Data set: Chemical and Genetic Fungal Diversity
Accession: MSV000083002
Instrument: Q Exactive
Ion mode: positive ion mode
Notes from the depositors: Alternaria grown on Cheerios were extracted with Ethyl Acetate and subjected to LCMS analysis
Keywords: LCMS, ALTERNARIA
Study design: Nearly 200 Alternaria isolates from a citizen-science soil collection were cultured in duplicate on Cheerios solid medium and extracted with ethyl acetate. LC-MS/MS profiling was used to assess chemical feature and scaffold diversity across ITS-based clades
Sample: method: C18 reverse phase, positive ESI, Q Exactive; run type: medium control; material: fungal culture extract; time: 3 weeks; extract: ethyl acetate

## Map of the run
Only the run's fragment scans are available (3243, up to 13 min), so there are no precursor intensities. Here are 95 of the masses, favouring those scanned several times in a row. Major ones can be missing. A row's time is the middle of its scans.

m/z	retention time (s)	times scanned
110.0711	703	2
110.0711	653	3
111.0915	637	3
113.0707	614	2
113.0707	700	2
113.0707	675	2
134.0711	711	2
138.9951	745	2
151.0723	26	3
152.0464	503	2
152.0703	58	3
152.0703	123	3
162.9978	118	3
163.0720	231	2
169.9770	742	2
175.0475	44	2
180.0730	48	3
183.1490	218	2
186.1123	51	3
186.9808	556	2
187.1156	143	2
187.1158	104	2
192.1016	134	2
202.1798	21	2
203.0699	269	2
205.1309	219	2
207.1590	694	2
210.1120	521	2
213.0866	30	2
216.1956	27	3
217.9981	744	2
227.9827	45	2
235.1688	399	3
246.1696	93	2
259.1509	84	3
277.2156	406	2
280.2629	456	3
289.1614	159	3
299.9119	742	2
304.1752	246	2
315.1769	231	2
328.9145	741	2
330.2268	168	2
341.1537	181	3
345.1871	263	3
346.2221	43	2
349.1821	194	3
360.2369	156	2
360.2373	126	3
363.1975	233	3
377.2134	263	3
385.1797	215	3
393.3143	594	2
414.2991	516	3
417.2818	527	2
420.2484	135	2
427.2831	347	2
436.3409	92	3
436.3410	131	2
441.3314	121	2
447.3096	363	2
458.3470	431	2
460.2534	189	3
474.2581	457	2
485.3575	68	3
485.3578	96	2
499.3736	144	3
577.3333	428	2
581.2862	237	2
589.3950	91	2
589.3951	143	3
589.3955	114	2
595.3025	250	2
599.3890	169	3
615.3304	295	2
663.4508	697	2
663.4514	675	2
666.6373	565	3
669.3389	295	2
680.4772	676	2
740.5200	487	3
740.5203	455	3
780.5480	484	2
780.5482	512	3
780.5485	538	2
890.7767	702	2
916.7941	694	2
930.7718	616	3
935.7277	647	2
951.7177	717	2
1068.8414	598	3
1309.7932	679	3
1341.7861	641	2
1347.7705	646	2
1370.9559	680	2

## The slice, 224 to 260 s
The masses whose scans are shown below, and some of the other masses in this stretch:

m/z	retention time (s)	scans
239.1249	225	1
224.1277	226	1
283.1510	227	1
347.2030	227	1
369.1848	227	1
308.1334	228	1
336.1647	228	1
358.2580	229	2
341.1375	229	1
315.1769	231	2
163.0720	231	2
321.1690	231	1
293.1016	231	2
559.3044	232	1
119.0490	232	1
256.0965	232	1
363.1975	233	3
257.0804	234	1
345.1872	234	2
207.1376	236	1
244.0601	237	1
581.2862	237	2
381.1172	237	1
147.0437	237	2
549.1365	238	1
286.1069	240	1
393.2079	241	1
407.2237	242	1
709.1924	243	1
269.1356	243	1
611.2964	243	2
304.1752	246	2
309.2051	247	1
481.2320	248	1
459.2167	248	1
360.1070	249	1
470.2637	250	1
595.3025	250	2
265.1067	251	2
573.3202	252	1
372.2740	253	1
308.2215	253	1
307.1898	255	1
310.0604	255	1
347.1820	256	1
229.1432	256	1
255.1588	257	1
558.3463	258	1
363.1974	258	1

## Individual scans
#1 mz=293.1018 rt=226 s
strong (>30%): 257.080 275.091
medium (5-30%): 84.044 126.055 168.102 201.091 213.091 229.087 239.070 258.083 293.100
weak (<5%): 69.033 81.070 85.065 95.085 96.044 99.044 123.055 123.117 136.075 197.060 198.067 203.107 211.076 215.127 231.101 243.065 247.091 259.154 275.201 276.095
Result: Likely Altenuene, COc1cc(O)c2c(c1)C1=CC(O)C(O)CC1(C)OC2=O (C15H16O6, [M+H]+). Estimated probability 0.90.
Candidates for C15H16O6 [M+H]+, with the chance of each: 0.90 Altenuene, COc1cc(O)c2c(c1)C1=CC(O)C(O)CC1(C)OC2=O | 0.10 other
Annotated peaks: 81.070 C6H9+ | 201.091 C13H13O2+ | 213.091 C14H13O2+ | 231.101 C14H15O3+ | 239.070 C15H11O3+ | 257.080 C15H13O4+ | 275.091 C15H15O5+ | 293.100 precursor

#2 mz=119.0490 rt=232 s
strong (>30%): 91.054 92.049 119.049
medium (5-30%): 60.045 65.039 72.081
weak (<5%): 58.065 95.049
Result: Ion formula C8H7O+; adduct and structure open. Possibly formed in the source. Estimated probability 0.99.
Annotated peaks: 65.039 C5H5+ | 91.054 C7H7+ | 119.049 precursor

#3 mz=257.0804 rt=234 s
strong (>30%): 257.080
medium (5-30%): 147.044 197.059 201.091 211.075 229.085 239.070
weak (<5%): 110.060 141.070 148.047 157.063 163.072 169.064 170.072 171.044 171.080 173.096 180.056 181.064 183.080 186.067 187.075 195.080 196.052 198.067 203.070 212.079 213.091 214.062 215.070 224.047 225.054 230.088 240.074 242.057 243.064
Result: Ion formula C15H13O4+; adduct and structure open. Estimated probability 1.00.
Annotated peaks: 141.070 C11H9+ | 147.044 C9H7O2+ | 169.064 C12H9O+ | 171.044 C11H7O2+ | 171.080 C12H11O+ | 173.096 C12H13O+ | 181.064 C13H9O+ | 183.080 C13H11O+ | 187.075 C12H11O2+ | 195.080 C14H11O+ | 197.059 C13H9O2+ | 198.067 C13H10O2+• | 201.091 C13H13O2+ | 203.070 C12H11O3+ | 211.075 C14H11O2+ | 213.091 C14H13O2+ | 214.062 C13H10O3+• | 215.070 C13H11O3+ | 225.054 C14H9O3+ | 229.085 C14H13O3+ | 239.070 C15H11O3+ | 242.057 C14H10O4+• | 243.064 C14H11O4+ | 257.080 precursor

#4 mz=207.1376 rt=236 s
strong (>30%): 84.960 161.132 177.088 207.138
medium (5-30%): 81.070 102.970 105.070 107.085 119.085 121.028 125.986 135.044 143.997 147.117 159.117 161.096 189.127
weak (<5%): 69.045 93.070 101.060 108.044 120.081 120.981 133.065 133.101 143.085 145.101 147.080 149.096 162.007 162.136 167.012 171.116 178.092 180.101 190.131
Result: Ion formula C13H19O2+; adduct and structure open. Estimated probability 0.98.
Annotated peaks: 81.070 C6H9+ | 93.070 C7H9+ | 105.070 C8H9+ | 107.085 C8H11+ | 119.085 C9H11+ | 121.028 C7H5O2+ | 133.065 C9H9O+ | 133.101 C10H13+ | 135.044 C8H7O2+ | 147.080 C10H11O+ | 147.117 C11H15+ | 149.096 C10H13O+ | 159.117 C12H15+ | 161.096 C11H13O+ | 161.132 C12H17+ | 171.116 C13H15+ | 189.127 C13H17O+ | 207.138 precursor

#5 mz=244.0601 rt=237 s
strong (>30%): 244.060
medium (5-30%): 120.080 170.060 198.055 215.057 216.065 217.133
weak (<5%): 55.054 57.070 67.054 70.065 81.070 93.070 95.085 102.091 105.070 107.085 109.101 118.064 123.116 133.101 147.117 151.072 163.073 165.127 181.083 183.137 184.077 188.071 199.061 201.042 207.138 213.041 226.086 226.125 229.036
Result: Ion formula C13H10NO4+; adduct and structure open. Estimated probability 0.97.
Candidates for C13H9NO4 [M+H]+, with the chance of each: 0.15 1,3,7-trihydroxy-10H-acridin-9-one, O=c1c2cc(O)ccc2[nH]c2cc(O)cc(O)c12 | 0.05 1,3,5-trihydroxy-10H-acridin-9-one, O=c1c2cccc(O)c2[nH]c2cc(O)cc(O)c12 | 0.80 other
Annotated peaks: 170.060 C11H8NO+ | 188.071 C11H10NO2+ | 198.055 C12H8NO2+ | 201.042 C11H7NO3+• | 215.057 C12H9NO3+• | 216.065 C12H10NO3+ | 229.036 C12H7NO4+• | 244.060 precursor

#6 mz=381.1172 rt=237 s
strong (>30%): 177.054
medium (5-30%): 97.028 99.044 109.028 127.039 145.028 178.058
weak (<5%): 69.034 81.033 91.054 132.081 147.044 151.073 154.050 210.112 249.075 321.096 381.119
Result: Ion formula C18H21O9+; adduct and structure open. Estimated probability 0.99. Class: Cinnamic acids and derivatives.
Candidates for C18H22O10 [M+H-H2O]+, with the chance of each: 0.09 COc1cc(C=CC(=O)OCC2OC(O)C(O)C(OC(C)=O)C2O)ccc1O (in silico) | 0.05 COc1cc(C=CC(=O)OC2C(O)OC(CO)C(O)C2OC(C)=O)ccc1O | 0.03 COc1cc(C=CC(=O)OCC2OC(O)C(O)C(O)C2OC(C)=O)ccc1O (in silico) | 0.83 other
Annotated peaks: 81.033 C5H5O+ | 97.028 C5H5O2+ | 99.044 C5H7O2+ | 109.028 C6H5O2+ | 127.039 C6H7O3+ | 145.028 C9H5O2+ | 177.054 C10H9O3+ | 249.075 C13H13O5+ | 381.119 precursor

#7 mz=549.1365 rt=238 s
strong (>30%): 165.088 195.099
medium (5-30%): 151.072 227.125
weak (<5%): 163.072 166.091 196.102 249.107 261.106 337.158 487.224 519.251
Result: Ion formula probably C29H25O11+. A better scan would help confirm this. Some main peaks are unassigned, so the spectrum may be mixed.

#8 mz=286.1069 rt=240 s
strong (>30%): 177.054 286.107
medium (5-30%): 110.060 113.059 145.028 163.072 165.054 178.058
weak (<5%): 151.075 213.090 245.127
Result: Ion C16H16NO4+, likely [M+H]+ of C16H15NO4; structure open. Estimated probability 0.99. Class: Cinnamic acids and derivatives.
Annotated peaks: 110.060 C6H8NO+ | 113.059 C6H9O2+ | 145.028 C9H5O2+ | 151.075 C9H11O2+ | 165.054 C9H9O3+ | 177.054 C10H9O3+ | 213.090 C14H13O2+ | 286.107 precursor

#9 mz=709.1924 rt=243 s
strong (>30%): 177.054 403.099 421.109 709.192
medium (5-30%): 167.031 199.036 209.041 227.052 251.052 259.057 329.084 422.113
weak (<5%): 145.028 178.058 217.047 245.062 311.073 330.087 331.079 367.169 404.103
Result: Ion C30H38NaO18+, likely [M+Na]+ of C30H38O18; structure open. Estimated probability 0.99. Class: Carboxylic acids and derivatives.
Candidates for C30H38O18 [M+Na]+, with the chance of each: 0.15 COc1cc(C=CC(=O)OCC2OC(COC(C)=O)(OC3OC(COC(C)=O)C(OC(C)=O)C(OC(C)=O)C3O)C(O)C2O)ccc1O (in silico) | 0.05 COc1cc(C=CC(=O)OC2C(O)C(CO)OC2(COC(C)=O)OC2OC(COC(C)=O)C(O)C(OC(C)=O)C2OC(C)=O)ccc1O | 0.05 COc1cc(C=CC(=O)OCC2OC(COC(C)=O)(OC3OC(COC(C)=O)C(OC(C)=O)C(O)C3OC(C)=O)C(O)C2O)ccc1O | 0.75 other
Annotated peaks: 145.028 C9H5O2+ | 167.031 C6H8NaO4+ | 177.054 C10H9O3+ | 199.036 C10H8NaO3+ | 209.041 C8H10NaO5+ | 227.052 C8H12NaO6+ | 251.052 C10H12NaO6+ | 259.057 C12H12NaO5+ | 329.084 C12H18NaO9+ | 331.079 C15H16NaO7+ | 403.099 C18H20NaO9+ | 421.109 C18H22NaO10+ | 709.192 precursor

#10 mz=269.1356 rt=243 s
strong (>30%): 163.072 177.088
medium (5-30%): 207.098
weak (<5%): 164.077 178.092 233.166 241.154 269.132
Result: Ion formula C12H22NaO5+; adduct and structure open. This ion alone may not settle the call. Estimated probability 0.92.
Annotated peaks: 163.072 C8H12NaO2+ | 177.088 C9H14NaO2+ | 207.098 C10H16NaO3+

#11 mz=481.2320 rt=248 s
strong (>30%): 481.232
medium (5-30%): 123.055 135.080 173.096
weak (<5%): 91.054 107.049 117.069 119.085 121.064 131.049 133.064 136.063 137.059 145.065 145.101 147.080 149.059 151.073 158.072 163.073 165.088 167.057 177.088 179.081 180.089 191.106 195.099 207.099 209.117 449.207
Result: Ion formula C27H33N2O6+; adduct and structure open. Estimated probability 0.94. Class: Benzene and substituted derivatives.
Annotated peaks: 91.054 C7H7+ | 107.049 C7H7O+ | 119.085 C9H11+ | 121.064 C8H9O+ | 123.055 C6H7N2O+ | 131.049 C9H7O+ | 133.064 C9H9O+ | 135.080 C9H11O+ | 136.063 C7H8N2O+• | 145.065 C10H9O+ | 145.101 C11H13+ | 147.080 C10H11O+ | 149.059 C9H9O2+ | 173.096 C12H13O+ | 179.081 C9H11N2O2+ | 209.117 C12H17O3+ | 481.232 precursor

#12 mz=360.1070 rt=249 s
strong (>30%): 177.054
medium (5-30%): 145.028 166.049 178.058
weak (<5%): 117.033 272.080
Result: Ion C18H18NO7+, likely [M+H]+ of C18H17NO7; structure open. Estimated probability 0.97. Class: Cinnamic acids and derivatives.
Annotated peaks: 145.028 C9H5O2+ | 166.049 C8H8NO3+ | 177.054 C10H9O3+

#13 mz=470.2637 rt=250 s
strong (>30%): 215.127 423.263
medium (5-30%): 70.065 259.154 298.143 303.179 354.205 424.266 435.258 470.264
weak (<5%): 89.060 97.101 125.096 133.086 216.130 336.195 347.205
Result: Fragments with one fitting formula: 70.065 C4H8N+. Ranked ion formulas (unconfirmed): C26H36N3O5+, score 0.35.

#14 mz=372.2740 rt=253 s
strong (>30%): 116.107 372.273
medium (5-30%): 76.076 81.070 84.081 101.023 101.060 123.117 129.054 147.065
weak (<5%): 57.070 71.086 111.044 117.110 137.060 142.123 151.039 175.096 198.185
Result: Ion formula C20H38NO5+; adduct and structure open. Estimated probability 0.98. Class: Fatty Acyls.
Annotated peaks: 76.076 C3H10NO+ | 81.070 C6H9+ | 84.081 C5H10N+ | 101.023 C4H5O3+ | 101.060 C5H9O2+ | 111.044 C6H7O2+ | 116.107 C6H14NO+ | 123.117 C9H15+ | 129.054 C6H9O3+ | 147.065 C6H11O4+ | 372.273 precursor

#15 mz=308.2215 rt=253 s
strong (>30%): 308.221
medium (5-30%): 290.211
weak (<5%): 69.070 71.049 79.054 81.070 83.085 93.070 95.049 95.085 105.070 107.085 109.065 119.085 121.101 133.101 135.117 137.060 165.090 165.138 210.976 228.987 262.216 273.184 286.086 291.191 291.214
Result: Ion formula C18H30NO3+; adduct and structure open. Estimated probability 0.99.
Annotated peaks: 71.049 C4H7O+ | 81.070 C6H9+ | 93.070 C7H9+ | 95.085 C7H11+ | 109.065 C7H9O+ | 135.117 C10H15+ | 137.060 C8H9O2+ | 262.216 C17H28NO+ | 273.184 C18H25O2+ | 290.211 C18H28NO2+ | 308.221 precursor

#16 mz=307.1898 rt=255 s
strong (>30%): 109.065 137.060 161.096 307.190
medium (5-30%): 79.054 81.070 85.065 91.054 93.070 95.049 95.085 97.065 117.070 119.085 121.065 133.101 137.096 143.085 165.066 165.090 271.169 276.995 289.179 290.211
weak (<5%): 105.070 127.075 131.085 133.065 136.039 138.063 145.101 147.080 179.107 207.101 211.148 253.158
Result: Ion formula C18H27O4+; adduct and structure open. Estimated probability 0.99.
Annotated peaks: 79.054 C6H7+ | 81.070 C6H9+ | 85.065 C5H9O+ | 91.054 C7H7+ | 93.070 C7H9+ | 95.049 C6H7O+ | 95.085 C7H11+ | 97.065 C6H9O+ | 105.070 C8H9+ | 109.065 C7H9O+ | 117.070 C9H9+ | 119.085 C9H11+ | 121.065 C8H9O+ | 127.075 C7H11O2+ | 131.085 C10H11+ | 133.065 C9H9O+ | 133.101 C10H13+ | 137.060 C8H9O2+ | 137.096 C9H13O+ | 143.085 C11H11+ | 147.080 C10H11O+ | 161.096 C11H13O+ | 165.090 C10H13O2+ | 207.101 C12H15O3+ | 211.148 C16H19+ | 253.158 C18H21O+ | 271.169 C18H23O2+ | 289.179 C18H25O3+ | 307.190 precursor

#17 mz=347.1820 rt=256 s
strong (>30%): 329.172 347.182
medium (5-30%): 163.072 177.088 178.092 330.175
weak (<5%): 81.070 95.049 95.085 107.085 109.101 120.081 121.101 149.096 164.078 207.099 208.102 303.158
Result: Ion C18H28NaO5+, likely [M+Na]+ of C18H28O5; structure open. Estimated probability 0.92.
Candidates for C18H28O5 [M+Na]+, with the chance of each: 0.24 Hymeglusin, CC(=CC(=O)O)C=C(C)CC(C)CCCCC1OC(=O)C1CO | 0.07 CCC1C(=O)CC(O)C1C=CC(O)CC=CCCCCC(=O)O | 0.04 CCC(O)C=CC1C(O)CC(=O)C1CC=CCCCCC(=O)O | 0.04 CCC=CCC1C(O)CC(=O)C1C=CC(O)CCCCC(=O)O | 0.61 other
Annotated peaks: 163.072 C8H12NaO2+ | 177.088 C9H14NaO2+ | 329.172 C18H26NaO4+ | 347.182 precursor

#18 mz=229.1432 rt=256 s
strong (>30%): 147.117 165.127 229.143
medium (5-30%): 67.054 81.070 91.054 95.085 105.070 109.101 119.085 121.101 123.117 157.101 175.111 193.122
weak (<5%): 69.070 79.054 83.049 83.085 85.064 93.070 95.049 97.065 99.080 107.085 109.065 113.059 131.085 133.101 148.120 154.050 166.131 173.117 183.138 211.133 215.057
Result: C12H20O4, [M+H]+: FA 12:2;O2 or an isomer (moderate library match). Only the carbons, unsaturation and extra oxygens of the chain are known. Compound class: fatty acid.
Annotated peaks: 67.054 C5H7+ | 69.070 C5H9+ | 79.054 C6H7+ | 81.070 C6H9+ | 83.049 C5H7O+ | 83.085 C6H11+ | 85.064 C5H9O+ | 91.054 C7H7+ | 93.070 C7H9+ | 95.049 C6H7O+ | 95.085 C7H11+ | 97.065 C6H9O+ | 99.080 C6H11O+ | 105.070 C8H9+ | 107.085 C8H11+ | 109.065 C7H9O+ | 109.101 C8H13+ | 113.059 C6H9O2+ | 119.085 C9H11+ | 121.101 C9H13+ | 123.117 C9H15+ | 133.101 C10H13+ | 147.117 C11H15+ | 157.101 C12H13+ | 165.127 C11H17O+ | 175.111 C12H15O+ | 183.138 C11H19O2+ | 193.122 C12H17O2+ | 229.143 precursor

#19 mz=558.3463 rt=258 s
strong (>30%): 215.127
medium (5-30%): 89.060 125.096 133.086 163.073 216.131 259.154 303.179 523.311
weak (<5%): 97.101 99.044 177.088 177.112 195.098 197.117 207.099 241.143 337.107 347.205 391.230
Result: Ion C25H52NO12+, likely [M+NH4]+ of C25H48O12; structure open. Estimated probability 0.99.
Candidates for C25H48O12 [M+NH4]+, with the chance of each: 0.13 O=C(O)CCCCCCCC(=O)OCCOCCOCCOCCOCCOCCOCCOCCO (in silico) | 0.09 O=C(CCCCCCCC(=O)OCCOCCOCCOCCO)OCCOCCOCCOCCO (in silico) | 0.78 other
Annotated peaks: 89.060 C4H9O2+ | 125.096 C8H13O+ | 133.086 C6H13O3+ | 215.127 C11H19O4+ | 259.154 C13H23O5+ | 303.179 C15H27O6+ | 523.311 C25H47O11+

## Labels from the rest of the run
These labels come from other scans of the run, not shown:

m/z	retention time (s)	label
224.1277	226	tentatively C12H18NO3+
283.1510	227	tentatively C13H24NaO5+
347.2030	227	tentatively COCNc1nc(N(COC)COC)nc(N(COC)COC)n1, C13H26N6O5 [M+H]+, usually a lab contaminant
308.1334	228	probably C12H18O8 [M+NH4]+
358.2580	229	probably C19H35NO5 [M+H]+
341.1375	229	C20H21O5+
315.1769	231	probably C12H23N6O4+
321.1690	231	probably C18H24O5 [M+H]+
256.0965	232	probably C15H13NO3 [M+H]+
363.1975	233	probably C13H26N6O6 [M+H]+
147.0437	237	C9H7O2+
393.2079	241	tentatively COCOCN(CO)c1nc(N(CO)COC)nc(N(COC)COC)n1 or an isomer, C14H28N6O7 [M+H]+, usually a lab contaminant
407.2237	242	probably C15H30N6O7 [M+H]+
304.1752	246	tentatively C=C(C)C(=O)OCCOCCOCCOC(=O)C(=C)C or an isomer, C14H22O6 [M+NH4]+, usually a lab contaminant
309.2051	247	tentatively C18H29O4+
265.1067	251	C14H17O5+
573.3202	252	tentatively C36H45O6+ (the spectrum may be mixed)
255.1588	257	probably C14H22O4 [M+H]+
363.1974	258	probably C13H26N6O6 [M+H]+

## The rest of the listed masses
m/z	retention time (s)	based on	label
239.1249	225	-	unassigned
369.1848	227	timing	probably [M+Na]+ of the molecule that gives 347.2030 (tentatively COCNc1nc(N(COC)COC)nc(N(COC)COC)n1), usually a lab contaminant
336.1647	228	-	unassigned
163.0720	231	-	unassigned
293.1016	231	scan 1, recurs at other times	likely Altenuene, C15H16O6 [M+H]+ (perhaps background, or a peak's tail)
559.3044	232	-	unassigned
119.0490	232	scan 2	C8H7O+
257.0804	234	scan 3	C15H13O4+
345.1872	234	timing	probably [M+H-H2O]+ of the molecule that gives 363.1975 (C13H26N6O6)
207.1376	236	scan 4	C13H19O2+
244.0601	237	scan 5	C13H10NO4+
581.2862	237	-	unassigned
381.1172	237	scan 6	C18H21O9+
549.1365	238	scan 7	tentatively C29H25O11+ (the spectrum may be mixed)
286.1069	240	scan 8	probably C16H15NO4 [M+H]+
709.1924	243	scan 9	probably C30H38O18 [M+Na]+
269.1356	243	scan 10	probably C12H22NaO5+
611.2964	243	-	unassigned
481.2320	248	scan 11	C27H33N2O6+
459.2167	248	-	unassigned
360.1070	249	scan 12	probably C18H17NO7 [M+H]+
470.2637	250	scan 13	unassigned
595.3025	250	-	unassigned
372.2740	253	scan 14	C20H38NO5+
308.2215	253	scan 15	C18H30NO3+
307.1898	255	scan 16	C18H27O4+
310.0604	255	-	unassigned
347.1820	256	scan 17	probably C18H28O5 [M+Na]+
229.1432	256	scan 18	tentatively FA 12:2;O2 or an isomer, C12H20O4 [M+H]+
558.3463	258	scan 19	probably C25H48O12 [M+NH4]+

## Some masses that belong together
- At 227 s, 2 masses probably come from one molecule, tentatively COCNc1nc(N(COC)COC)nc(N(COC)COC)n1 (C13H26N6O5), usually a lab contaminant: 347.2030 [M+H]+ and 369.1848 [M+Na]+.
- At 233 s, 2 masses probably come from one molecule, C13H26N6O6: 363.1975 [M+H]+ and 345.1872 [M+H-H2O]+.